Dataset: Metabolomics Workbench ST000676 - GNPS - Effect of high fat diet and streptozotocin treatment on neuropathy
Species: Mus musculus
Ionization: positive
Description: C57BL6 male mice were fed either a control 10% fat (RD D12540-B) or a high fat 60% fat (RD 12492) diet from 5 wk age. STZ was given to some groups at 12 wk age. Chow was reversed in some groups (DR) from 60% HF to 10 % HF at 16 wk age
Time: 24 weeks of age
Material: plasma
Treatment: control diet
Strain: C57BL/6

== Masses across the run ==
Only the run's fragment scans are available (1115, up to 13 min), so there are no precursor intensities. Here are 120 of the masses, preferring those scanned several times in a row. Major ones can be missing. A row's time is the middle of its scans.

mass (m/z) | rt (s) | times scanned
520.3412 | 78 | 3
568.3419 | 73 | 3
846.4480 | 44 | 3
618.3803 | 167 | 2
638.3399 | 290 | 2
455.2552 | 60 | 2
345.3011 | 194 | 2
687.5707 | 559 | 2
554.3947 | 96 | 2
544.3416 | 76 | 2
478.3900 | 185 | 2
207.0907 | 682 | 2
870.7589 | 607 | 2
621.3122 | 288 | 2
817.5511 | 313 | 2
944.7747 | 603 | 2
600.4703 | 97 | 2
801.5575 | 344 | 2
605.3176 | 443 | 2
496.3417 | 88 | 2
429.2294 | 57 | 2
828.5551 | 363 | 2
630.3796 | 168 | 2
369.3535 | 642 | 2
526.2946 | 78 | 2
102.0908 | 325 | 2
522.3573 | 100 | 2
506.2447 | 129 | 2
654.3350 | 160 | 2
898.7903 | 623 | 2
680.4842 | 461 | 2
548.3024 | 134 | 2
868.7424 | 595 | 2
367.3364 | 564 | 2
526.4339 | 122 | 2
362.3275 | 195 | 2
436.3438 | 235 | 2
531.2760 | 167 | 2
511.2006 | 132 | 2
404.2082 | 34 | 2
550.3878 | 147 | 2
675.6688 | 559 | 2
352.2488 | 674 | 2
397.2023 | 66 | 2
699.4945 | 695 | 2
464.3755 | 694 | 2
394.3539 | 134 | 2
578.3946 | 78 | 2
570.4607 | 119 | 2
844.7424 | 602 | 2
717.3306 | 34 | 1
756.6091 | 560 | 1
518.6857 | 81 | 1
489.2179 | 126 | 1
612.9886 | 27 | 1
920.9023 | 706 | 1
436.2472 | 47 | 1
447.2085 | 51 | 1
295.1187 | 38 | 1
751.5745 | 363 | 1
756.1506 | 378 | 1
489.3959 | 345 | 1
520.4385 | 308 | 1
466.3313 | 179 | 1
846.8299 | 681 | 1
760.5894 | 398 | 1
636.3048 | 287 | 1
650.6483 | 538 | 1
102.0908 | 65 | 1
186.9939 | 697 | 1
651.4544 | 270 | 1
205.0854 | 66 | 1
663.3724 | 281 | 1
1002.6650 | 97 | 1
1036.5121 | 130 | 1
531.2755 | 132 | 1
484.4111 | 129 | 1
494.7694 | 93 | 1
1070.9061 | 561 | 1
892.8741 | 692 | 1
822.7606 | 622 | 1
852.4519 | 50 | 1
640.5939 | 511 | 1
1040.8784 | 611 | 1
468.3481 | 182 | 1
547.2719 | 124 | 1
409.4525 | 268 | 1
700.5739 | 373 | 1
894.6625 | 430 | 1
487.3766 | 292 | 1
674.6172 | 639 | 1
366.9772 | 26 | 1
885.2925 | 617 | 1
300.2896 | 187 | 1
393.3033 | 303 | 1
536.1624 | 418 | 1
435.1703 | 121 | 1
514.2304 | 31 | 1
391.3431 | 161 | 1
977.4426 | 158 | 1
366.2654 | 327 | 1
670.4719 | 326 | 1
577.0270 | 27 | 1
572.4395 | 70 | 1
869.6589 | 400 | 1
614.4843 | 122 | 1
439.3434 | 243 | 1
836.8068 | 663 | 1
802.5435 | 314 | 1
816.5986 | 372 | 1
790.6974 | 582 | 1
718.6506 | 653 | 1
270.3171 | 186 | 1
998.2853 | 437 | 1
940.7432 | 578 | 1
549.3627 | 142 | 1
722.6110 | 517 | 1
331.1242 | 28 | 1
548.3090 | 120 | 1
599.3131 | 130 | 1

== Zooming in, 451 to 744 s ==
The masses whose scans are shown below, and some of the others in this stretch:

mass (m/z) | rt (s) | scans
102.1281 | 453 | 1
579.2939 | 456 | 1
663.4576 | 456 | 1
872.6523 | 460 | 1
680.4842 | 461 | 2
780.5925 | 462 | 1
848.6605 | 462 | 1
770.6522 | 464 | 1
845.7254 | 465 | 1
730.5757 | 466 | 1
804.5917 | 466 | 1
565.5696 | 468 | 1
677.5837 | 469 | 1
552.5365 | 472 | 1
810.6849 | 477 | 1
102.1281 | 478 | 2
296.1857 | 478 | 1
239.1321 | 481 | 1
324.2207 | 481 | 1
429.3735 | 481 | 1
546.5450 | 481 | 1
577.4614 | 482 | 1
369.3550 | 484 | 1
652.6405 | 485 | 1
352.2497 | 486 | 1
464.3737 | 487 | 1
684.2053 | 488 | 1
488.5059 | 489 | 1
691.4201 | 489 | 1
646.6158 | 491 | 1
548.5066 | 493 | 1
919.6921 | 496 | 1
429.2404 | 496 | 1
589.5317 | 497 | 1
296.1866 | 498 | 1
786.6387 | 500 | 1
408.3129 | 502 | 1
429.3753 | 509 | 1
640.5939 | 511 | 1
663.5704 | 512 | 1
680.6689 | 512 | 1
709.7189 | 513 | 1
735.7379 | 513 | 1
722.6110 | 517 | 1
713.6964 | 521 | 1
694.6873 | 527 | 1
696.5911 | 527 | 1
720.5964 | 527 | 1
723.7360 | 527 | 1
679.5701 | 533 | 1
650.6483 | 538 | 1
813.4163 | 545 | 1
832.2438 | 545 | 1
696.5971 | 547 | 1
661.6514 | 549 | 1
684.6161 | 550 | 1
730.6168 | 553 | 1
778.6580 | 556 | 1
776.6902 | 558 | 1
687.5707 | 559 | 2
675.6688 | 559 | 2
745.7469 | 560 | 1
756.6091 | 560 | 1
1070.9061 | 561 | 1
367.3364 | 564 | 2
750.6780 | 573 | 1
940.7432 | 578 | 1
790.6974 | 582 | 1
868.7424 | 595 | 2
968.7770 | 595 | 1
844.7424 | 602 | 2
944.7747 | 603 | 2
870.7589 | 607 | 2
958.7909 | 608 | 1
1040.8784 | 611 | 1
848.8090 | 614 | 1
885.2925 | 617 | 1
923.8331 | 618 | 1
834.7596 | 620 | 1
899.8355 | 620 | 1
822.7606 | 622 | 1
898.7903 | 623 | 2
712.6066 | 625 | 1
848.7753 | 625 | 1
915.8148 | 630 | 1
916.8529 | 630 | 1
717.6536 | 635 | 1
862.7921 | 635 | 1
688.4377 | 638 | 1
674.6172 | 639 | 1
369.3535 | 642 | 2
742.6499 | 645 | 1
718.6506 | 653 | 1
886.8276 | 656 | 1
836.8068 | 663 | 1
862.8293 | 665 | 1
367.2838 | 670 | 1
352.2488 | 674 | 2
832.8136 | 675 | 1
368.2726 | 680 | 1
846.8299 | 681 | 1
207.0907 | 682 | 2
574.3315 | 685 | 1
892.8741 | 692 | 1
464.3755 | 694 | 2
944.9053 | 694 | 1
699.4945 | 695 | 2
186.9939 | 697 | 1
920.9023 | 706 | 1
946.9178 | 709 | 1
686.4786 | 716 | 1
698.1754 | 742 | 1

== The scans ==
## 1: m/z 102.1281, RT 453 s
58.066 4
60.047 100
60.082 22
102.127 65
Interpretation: Best ion formula, uncertain: C6H16N+.

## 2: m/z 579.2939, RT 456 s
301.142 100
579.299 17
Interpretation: Best ion formula, uncertain: C32H44NaO8+. A better scan would help confirm this.

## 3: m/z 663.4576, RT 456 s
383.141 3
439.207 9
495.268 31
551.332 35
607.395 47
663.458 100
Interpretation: [M+H]+, C42H63O4P, CC(C)(C)c1ccc(OP(=O)(Oc2ccc(C(C)(C)C)cc2C(C)(C)C)Oc2ccc(C(C)(C)C)cc2C(C)(C)C)c(C(C)(C)C)c1, Tris(2,4-di-tert-butylphenyl)phosphate [level 2] Regioisomers cannot be ruled out by MS2.
Peak formulas, by exact mass:
383.141: C22H24O4P+
495.268: C30H40O4P+
551.332: C34H48O4P+
607.395: C38H56O4P+ (loss of C4H8)
663.458: C42H64O4P+ (precursor)

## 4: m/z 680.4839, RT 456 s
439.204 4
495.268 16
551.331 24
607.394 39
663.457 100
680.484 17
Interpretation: Elutes with scan 3, and together they fit one molecule, C42H63O4P, as [M+H]+ there and [M+NH4]+ here. Likely Tris(2,4-di-tert-butylphenyl)phosphate, CC(C)(C)c1ccc(OP(=O)(Oc2ccc(C(C)(C)C)cc2C(C)(C)C)Oc2ccc(C(C)(C)C)cc2C(C)(C)C)c(C(C)(C)C)c1 (C42H63O4P, [M+NH4]+). Likely class: Organic phosphoric acids and derivatives.
Ranked candidates for C42H63O4P [M+NH4]+:
Tris(2,4-di-tert-butylphenyl)phosphate, CC(C)(C)c1ccc(OP(=O)(Oc2ccc(C(C)(C)C)cc2C(C)(C)C)Oc2ccc(C(C)(C)C)cc2C(C)(C)C)c(C(C)(C)C)c1 (0.73)
tris(3,5-ditert-butylphenyl) phosphate, CC(C)(C)c1cc(OP(=O)(Oc2cc(C(C)(C)C)cc(C(C)(C)C)c2)Oc2cc(C(C)(C)C)cc(C(C)(C)C)c2)cc(C(C)(C)C)c1 (0.04)
not listed (0.23)
Peak formulas, by exact mass:
439.204: C26H32O4P+
495.268: C30H40O4P+
551.331: C34H48O4P+
607.394: C38H56O4P+ (loss of C4H11N)
663.457: C42H64O4P+ (loss of NH3)
680.484: C42H67NO4P+ (precursor)

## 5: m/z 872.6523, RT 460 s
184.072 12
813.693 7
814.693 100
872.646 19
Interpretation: Best ion formula, uncertain: C50H92NNaO7P+. Some main peaks are unassigned, so the spectrum may be mixed.

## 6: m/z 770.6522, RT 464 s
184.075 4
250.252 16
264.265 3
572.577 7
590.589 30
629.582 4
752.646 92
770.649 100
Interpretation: Composition C45H88NO8+; not identified further.

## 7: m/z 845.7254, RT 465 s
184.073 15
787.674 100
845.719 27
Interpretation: Best ion formula, uncertain: C48H97N2O9+. Another ion of the same compound would help confirm this.
Peak formulas, by exact mass:
787.674: C45H91N2O8+ (loss of C3H6O)
845.719: C48H97N2O9+ (precursor)

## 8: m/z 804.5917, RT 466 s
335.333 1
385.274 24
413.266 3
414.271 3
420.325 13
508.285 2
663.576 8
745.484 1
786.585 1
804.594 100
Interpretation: Likely the lipid PE O-42:7 (C47H82NO7P, [M+H]+).
Peak formulas, by exact mass:
335.333: C23H43O+
508.285: C27H43NO6P+
663.576: C45H75O3+
786.585: C47H81NO6P+ (loss of H2O)
804.594: C47H83NO7P+ (precursor)

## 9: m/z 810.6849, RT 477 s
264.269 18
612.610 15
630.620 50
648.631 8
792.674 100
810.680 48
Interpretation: Tentatively the lipid HexCer 42:2;O2 (C48H91NO8, [M+H]+).
Peak formulas, by exact mass:
264.269: C18H34N+
612.610: C42H78NO+
630.620: C42H80NO2+
648.631: C42H82NO3+
792.674: C48H90NO7+ (loss of H2O)
810.680: C48H92NO8+ (precursor)

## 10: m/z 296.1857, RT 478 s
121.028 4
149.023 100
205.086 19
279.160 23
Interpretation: [M+NH4]+ of C16H22O4; probably Dibutyl phthalate, CCCCOC(=O)c1ccccc1C(=O)OCCCC or a near isomer.
Ranked candidates for C16H22O4 [M+NH4]+:
Dibutyl phthalate, CCCCOC(=O)c1ccccc1C(=O)OCCCC (0.45)
Diisobutyl phthalate, CC(C)COC(=O)c1ccccc1C(=O)OCC(C)C (0.03)
not listed (0.52)
Peak formulas, by exact mass:
149.023: C8H5O3+
279.160: C16H23O4+ (loss of NH3)

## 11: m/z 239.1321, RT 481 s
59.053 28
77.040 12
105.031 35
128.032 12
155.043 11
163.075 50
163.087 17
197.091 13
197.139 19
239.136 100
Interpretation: Fragments with one fitting formula: 77.040 C6H5+.

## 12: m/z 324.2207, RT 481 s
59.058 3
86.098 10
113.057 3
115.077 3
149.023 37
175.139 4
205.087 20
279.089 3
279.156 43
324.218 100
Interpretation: Best ion formula, uncertain: C18H30NO4+. A better scan would help confirm this.

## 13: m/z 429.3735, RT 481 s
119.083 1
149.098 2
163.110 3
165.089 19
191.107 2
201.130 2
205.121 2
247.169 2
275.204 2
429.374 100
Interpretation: Best ion formula, uncertain: C29H49O2+. A better scan would help confirm this.

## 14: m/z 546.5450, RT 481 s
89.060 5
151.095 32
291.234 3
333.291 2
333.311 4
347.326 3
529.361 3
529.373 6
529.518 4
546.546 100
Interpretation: Losses from the precursor: NH3 to 529.518. Fragments with one fitting formula: 89.060 C4H9O2+.

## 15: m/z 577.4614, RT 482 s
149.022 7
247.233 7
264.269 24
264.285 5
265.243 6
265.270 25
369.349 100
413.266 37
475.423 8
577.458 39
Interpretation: Ion C39H61O3+, likely [M+H]+ of C39H60O3; structure open. Likely class: Steroids and steroid derivatives.
Ranked candidates for C39H60O3 [M+H]+:
CC(C)CCCC(C)C1CCC2C3CC=C4CC(OC(=O)CCCCCOc5ccccc5)CCC4(C)C3CCC12C (0.27)
CCCCCOc1ccc(C(=O)OC2CCC3(C)C(=CCC4C3CCC3(C)C(C(C)CCCC(C)C)CCC43)C2)cc1 (0.16)
CCCCCCCCC1CCC2C3CC=C4CC(OC(=O)Oc5ccc(CCCCC)cc5)CCC4(C)C3CCC12C (0.11)
CCCCCCCCC1CCC2C3CC=C4CC(OC(=O)c5ccc(OCCCCC)cc5)CCC4(C)C3CCC12C (in silico) (0.03)
not listed (0.43)
Peak formulas, by exact mass:
149.022: C8H5O3+
369.349: C27H45+
577.458: C39H61O3+ (precursor)

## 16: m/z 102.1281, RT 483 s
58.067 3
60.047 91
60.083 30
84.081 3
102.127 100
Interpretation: Best ion formula, uncertain: C6H16N+.

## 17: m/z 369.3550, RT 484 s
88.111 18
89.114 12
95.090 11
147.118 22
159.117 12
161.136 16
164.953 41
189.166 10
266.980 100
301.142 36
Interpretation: Best ion formula, uncertain: C27H45+. A better scan would help confirm this.

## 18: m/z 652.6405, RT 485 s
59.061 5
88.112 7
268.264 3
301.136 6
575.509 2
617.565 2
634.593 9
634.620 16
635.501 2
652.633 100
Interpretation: Fragments with one fitting formula: 88.112 C5H14N+, 59.061 C2H7N2+.

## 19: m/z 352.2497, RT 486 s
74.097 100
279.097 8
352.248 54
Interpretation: Composition C20H34NO4+; not identified further. A better scan would help confirm this.
Peak formulas, by exact mass:
74.097: C4H12N+
352.248: C20H34NO4+ (precursor)

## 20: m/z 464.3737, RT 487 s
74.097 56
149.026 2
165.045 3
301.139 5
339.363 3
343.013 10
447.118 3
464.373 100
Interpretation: Best ion formula, uncertain: C28H50NO4+. A better scan would help confirm this.
Peak formulas, by exact mass:
74.097: C4H12N+
339.363: C23H47O+
464.373: C28H50NO4+ (precursor)

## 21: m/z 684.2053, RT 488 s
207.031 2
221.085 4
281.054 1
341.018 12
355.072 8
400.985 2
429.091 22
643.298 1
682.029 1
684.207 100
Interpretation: Reads as siloxane background ion.

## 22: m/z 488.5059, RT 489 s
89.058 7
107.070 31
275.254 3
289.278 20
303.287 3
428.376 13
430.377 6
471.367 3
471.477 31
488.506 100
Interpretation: Losses from the precursor: NH3 to 471.477. Fragments with one fitting formula: 107.070 C4H11O3+.

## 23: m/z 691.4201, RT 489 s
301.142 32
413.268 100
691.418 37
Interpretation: Best ion formula, uncertain: C40H60NaO8+. A better scan would help confirm this.

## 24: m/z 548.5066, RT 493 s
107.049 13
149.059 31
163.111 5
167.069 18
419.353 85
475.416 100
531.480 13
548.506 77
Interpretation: [M+NH4]+ of C35H62O3; probably Irganox 1076, CCCCCCCCCCCCCCCCCCOC(=O)CCc1cc(C(C)(C)C)c(O)c(C(C)(C)C)c1 or a near isomer.
Peak formulas, by exact mass:
107.049: C7H7O+
149.059: C9H9O2+
163.111: C11H15O+
167.069: C9H11O3+
419.353: C27H47O3+
475.416: C31H55O3+ (loss of C4H11N)
531.480: C35H63O3+ (loss of NH3)
548.506: C35H66NO3+ (precursor)

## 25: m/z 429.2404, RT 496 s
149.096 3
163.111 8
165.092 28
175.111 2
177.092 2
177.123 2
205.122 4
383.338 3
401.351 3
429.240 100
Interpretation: Candidate ion formulas, none certain: C24H33N2O5+, score 0.28.

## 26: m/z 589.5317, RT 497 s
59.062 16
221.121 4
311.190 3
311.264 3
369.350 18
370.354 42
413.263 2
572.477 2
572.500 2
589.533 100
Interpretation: Candidate ion formulas, none certain: C37H69N2O3+, score 0.61. Top candidate: [M+H]+ of C37H68N2O3. Assuming C37H69N2O3+: fragment formulas: 572.500 C37H66NO3+, 59.062 C2H7N2+.

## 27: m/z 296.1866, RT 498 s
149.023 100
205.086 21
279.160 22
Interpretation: [M+NH4]+ of C16H22O4; probably Dibutyl phthalate, CCCCOC(=O)c1ccccc1C(=O)OCCCC or a near isomer. Likely class: Benzene and substituted derivatives.
Ranked candidates for C16H22O4 [M+NH4]+:
Dibutyl phthalate, CCCCOC(=O)c1ccccc1C(=O)OCCCC (0.45)
Diisobutyl phthalate, CC(C)COC(=O)c1ccccc1C(=O)OCC(C)C (0.03)
not listed (0.52)
Peak formulas, by exact mass:
149.023: C8H5O3+
279.160: C16H23O4+ (loss of NH3)

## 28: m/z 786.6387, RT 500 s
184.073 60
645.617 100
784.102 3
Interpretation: Best ion formula, uncertain: C45H89NO7P+.
Peak formulas, by exact mass:
184.073: C5H15NO4P+
645.617: C43H81O3+

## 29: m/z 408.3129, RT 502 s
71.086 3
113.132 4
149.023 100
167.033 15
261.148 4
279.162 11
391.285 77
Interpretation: Ion C24H42NO4+, likely [M+NH4]+ of C24H38O4; structure open. Likely class: Benzene and substituted derivatives.
Peak formulas, by exact mass:
149.023: C8H5O3+
167.033: C8H7O4+
391.285: C24H39O4+ (loss of NH3)

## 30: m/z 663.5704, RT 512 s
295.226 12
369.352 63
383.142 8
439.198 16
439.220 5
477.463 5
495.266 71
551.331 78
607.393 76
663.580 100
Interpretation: Ion C45H75O3+, likely [M+H]+ of C45H74O3; structure open.

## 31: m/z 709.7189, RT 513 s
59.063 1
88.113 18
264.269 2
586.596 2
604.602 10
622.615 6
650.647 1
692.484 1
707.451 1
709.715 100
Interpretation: Fragments with one fitting formula: 88.113 C5H14N+. Candidate ion formulas, none certain: C45H93N2O3+, score 0.22.

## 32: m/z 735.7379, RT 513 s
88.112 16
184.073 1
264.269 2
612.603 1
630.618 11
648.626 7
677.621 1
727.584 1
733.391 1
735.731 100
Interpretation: Fragments with one fitting formula: 88.112 C5H14N+. Candidate ion formulas, none certain: C47H95N2O3+, score 0.25.

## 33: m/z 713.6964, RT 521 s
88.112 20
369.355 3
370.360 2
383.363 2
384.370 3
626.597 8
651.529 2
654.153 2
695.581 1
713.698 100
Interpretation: Candidate ion formulas, none certain: C47H89N2O2+, score 0.60. Assuming C47H89N2O2+: assigned ions: 383.363 C23H47N2O2+, 88.112 C5H14N+.

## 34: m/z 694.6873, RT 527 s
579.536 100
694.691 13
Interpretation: Reads as inorganic or metal-containing ion.

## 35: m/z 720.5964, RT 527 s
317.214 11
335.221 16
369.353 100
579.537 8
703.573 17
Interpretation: [M+NH4]+ of C47H74O4; best candidate, uncertain: CCCCCC(O)C=CC1C(=O)C=CC1CC=CCCCC(=O)OC1CCC2(C)C(=CCC3C2CCC2(C)C(C(C)CCCC(C)C)CCC32)C1. Likely class: Steroids and steroid derivatives.
Ranked candidates for C47H74O4 [M+NH4]+:
CCCCCC(O)C=CC1C(=O)C=CC1CC=CCCCC(=O)OC1CCC2(C)C(=CCC3C2CCC2(C)C(C(C)CCCC(C)C)CCC32)C1 (0.62)
not listed (0.38)
Peak formulas, by exact mass:
317.214: C23H27N+•
335.221: C20H31O4+
369.353: C27H45+
579.537: C37H71O4+

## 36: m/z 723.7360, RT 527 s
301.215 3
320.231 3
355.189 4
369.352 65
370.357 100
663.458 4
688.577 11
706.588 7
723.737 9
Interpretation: Candidate ion formulas, none certain: C46H95N2O3+, score 0.65. Top candidate: [M+H]+ of C46H94N2O3.

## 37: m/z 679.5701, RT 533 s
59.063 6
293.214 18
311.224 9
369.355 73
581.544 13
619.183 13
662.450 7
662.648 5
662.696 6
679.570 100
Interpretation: Best ion formula, uncertain: C45H75O4+. Another ion of the same compound would help confirm this.

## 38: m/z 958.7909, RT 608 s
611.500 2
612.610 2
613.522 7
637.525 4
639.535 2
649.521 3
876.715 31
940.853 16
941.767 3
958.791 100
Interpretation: Level 4: C62H104NO6+.
Peak formulas, by exact mass:
611.500: C40H67O4+
612.610: C42H78NO+
639.535: C42H71O4+
649.521: C43H69O4+
876.715: C57H96O6+•
958.791: C62H104NO6+ (precursor)

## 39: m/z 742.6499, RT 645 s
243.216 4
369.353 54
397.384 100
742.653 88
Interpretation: Level 3: CE 24:6 | C51H80O2 | [M+NH4]+. Double-bond position and branching are not determined.
Peak formulas, by exact mass:
369.353: C27H45+
397.384: C29H49+
742.653: C51H84NO2+ (precursor)

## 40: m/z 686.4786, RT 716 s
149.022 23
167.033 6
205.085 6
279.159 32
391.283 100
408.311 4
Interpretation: Candidate ion formulas, none certain: C37H69NO8P+, score 0.63. Top candidate: [M+H]+ of C37H68NO8P. Assuming C37H69NO8P+: fragments: 391.283 C24H39O4+, 279.159 C16H23O4+, 205.085 C12H13O3+, 167.033 C8H7O4+, 149.022 C8H5O3+.

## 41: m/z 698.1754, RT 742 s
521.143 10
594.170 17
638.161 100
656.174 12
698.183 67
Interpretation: Candidate ion formulas, none certain: C33H32NO16+, score 0.08.

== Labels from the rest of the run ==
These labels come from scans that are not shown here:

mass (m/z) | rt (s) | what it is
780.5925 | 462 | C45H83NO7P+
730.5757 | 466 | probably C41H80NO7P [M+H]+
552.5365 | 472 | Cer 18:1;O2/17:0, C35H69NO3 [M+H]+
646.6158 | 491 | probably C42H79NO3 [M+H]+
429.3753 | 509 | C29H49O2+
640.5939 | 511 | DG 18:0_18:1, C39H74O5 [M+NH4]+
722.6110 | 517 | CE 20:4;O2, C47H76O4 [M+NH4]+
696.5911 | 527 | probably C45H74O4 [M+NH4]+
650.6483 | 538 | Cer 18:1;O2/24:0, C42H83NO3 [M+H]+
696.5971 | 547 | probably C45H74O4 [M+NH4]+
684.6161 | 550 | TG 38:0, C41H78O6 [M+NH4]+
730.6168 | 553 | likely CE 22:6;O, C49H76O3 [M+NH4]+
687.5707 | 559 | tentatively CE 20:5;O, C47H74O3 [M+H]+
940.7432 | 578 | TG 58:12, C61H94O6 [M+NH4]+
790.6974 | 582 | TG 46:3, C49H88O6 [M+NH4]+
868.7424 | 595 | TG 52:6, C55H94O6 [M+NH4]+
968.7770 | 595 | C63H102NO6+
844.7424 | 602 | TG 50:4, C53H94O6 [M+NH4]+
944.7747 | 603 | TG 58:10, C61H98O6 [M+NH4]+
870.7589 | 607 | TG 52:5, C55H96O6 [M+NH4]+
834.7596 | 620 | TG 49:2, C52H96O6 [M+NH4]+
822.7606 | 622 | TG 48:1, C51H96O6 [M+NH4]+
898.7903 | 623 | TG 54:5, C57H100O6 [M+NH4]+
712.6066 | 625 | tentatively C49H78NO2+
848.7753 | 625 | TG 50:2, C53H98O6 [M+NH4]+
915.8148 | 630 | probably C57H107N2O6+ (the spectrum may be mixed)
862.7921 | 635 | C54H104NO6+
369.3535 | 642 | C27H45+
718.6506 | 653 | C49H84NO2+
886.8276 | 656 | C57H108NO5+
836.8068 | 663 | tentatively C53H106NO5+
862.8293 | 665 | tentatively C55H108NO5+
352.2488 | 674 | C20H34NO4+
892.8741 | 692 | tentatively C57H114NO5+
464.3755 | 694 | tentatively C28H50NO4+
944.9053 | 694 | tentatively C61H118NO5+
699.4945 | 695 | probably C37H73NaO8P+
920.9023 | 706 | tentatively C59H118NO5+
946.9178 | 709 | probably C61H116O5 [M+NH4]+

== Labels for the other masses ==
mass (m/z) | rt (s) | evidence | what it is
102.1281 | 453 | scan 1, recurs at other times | tentatively C6H16N+ (perhaps background, or a peak's tail)
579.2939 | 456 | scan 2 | tentatively C32H44NaO8+
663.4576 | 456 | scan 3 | putatively Tris(2,4-di-tert-butylphenyl)phosphate, C42H63O4P [M+H]+, usually a lab contaminant
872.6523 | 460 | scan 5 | tentatively C50H92NNaO7P+ (the spectrum may be mixed)
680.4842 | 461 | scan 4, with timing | probably [M+NH4]+ of the molecule that gives 663.4576 (putatively Tris(2,4-di-tert-butylphenyl)phosphate), usually a lab contaminant
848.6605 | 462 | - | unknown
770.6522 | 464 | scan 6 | probably C45H88NO8+
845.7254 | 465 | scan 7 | tentatively C48H97N2O9+
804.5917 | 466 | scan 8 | likely PE O-42:7, C47H82NO7P [M+H]+
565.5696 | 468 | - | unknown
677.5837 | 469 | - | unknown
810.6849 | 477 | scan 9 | tentatively HexCer 42:2;O2, C48H91NO8 [M+H]+
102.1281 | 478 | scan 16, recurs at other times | tentatively C6H16N+ (perhaps background, or a peak's tail)
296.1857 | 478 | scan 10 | likely Dibutyl phthalate or an isomer, C16H22O4 [M+NH4]+, usually a lab contaminant
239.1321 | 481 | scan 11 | unknown
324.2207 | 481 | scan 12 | tentatively C18H30NO4+
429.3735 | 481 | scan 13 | tentatively C29H49O2+
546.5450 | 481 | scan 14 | unknown
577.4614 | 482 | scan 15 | probably C39H60O3 [M+H]+
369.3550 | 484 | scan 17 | tentatively C27H45+
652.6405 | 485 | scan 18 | unknown
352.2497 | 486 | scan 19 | probably C20H34NO4+
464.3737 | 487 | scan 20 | tentatively C28H50NO4+
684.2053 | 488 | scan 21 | probably a siloxane background ion
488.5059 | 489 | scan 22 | unknown
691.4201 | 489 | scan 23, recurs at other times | tentatively C40H60NaO8+ (perhaps background, or a peak's tail)
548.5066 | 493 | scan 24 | likely Irganox 1076 or an isomer, C35H62O3 [M+NH4]+, usually a lab contaminant
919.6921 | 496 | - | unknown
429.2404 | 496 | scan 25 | unknown
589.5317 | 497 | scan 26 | unknown
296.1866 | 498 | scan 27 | likely Dibutyl phthalate or an isomer, C16H22O4 [M+NH4]+, usually a lab contaminant
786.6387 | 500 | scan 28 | tentatively C45H89NO7P+
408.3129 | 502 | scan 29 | probably C24H38O4 [M+NH4]+
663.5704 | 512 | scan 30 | probably C45H74O3 [M+H]+
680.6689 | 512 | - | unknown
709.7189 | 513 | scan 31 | unknown
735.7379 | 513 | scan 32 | unknown
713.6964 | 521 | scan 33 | unknown
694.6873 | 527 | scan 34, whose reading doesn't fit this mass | unknown
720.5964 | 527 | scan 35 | tentatively CCCCCC(O)C=CC1C(=O)C=CC1CC=CCCCC(=O)OC1CCC2(C)C(=CCC3C2CCC2(C)C(C(C)CCCC(C)C)CCC32)C1, C47H74O4 [M+NH4]+
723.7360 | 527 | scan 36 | unknown
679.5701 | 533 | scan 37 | tentatively C45H75O4+
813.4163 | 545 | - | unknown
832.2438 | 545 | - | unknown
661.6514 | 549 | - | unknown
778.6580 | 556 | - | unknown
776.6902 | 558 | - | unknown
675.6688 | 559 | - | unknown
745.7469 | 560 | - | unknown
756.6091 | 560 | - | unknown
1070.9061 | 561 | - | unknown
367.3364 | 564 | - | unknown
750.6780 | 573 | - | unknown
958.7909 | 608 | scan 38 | C62H104NO6+
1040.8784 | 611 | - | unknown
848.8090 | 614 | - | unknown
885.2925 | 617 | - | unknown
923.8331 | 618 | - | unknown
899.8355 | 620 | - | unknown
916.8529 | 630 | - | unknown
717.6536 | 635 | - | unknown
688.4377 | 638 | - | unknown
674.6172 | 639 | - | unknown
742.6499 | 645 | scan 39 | CE 24:6, C51H80O2 [M+NH4]+
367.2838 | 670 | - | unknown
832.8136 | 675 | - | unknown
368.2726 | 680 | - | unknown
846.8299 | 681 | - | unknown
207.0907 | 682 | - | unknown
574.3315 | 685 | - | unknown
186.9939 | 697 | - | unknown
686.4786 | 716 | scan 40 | unknown
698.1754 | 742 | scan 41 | unknown

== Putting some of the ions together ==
- At 456 s, 2 masses probably come from one molecule, putatively Tris(2,4-di-tert-butylphenyl)phosphate (C42H63O4P), usually a lab contaminant: 663.4576 [M+H]+ and 680.4842 [M+NH4]+.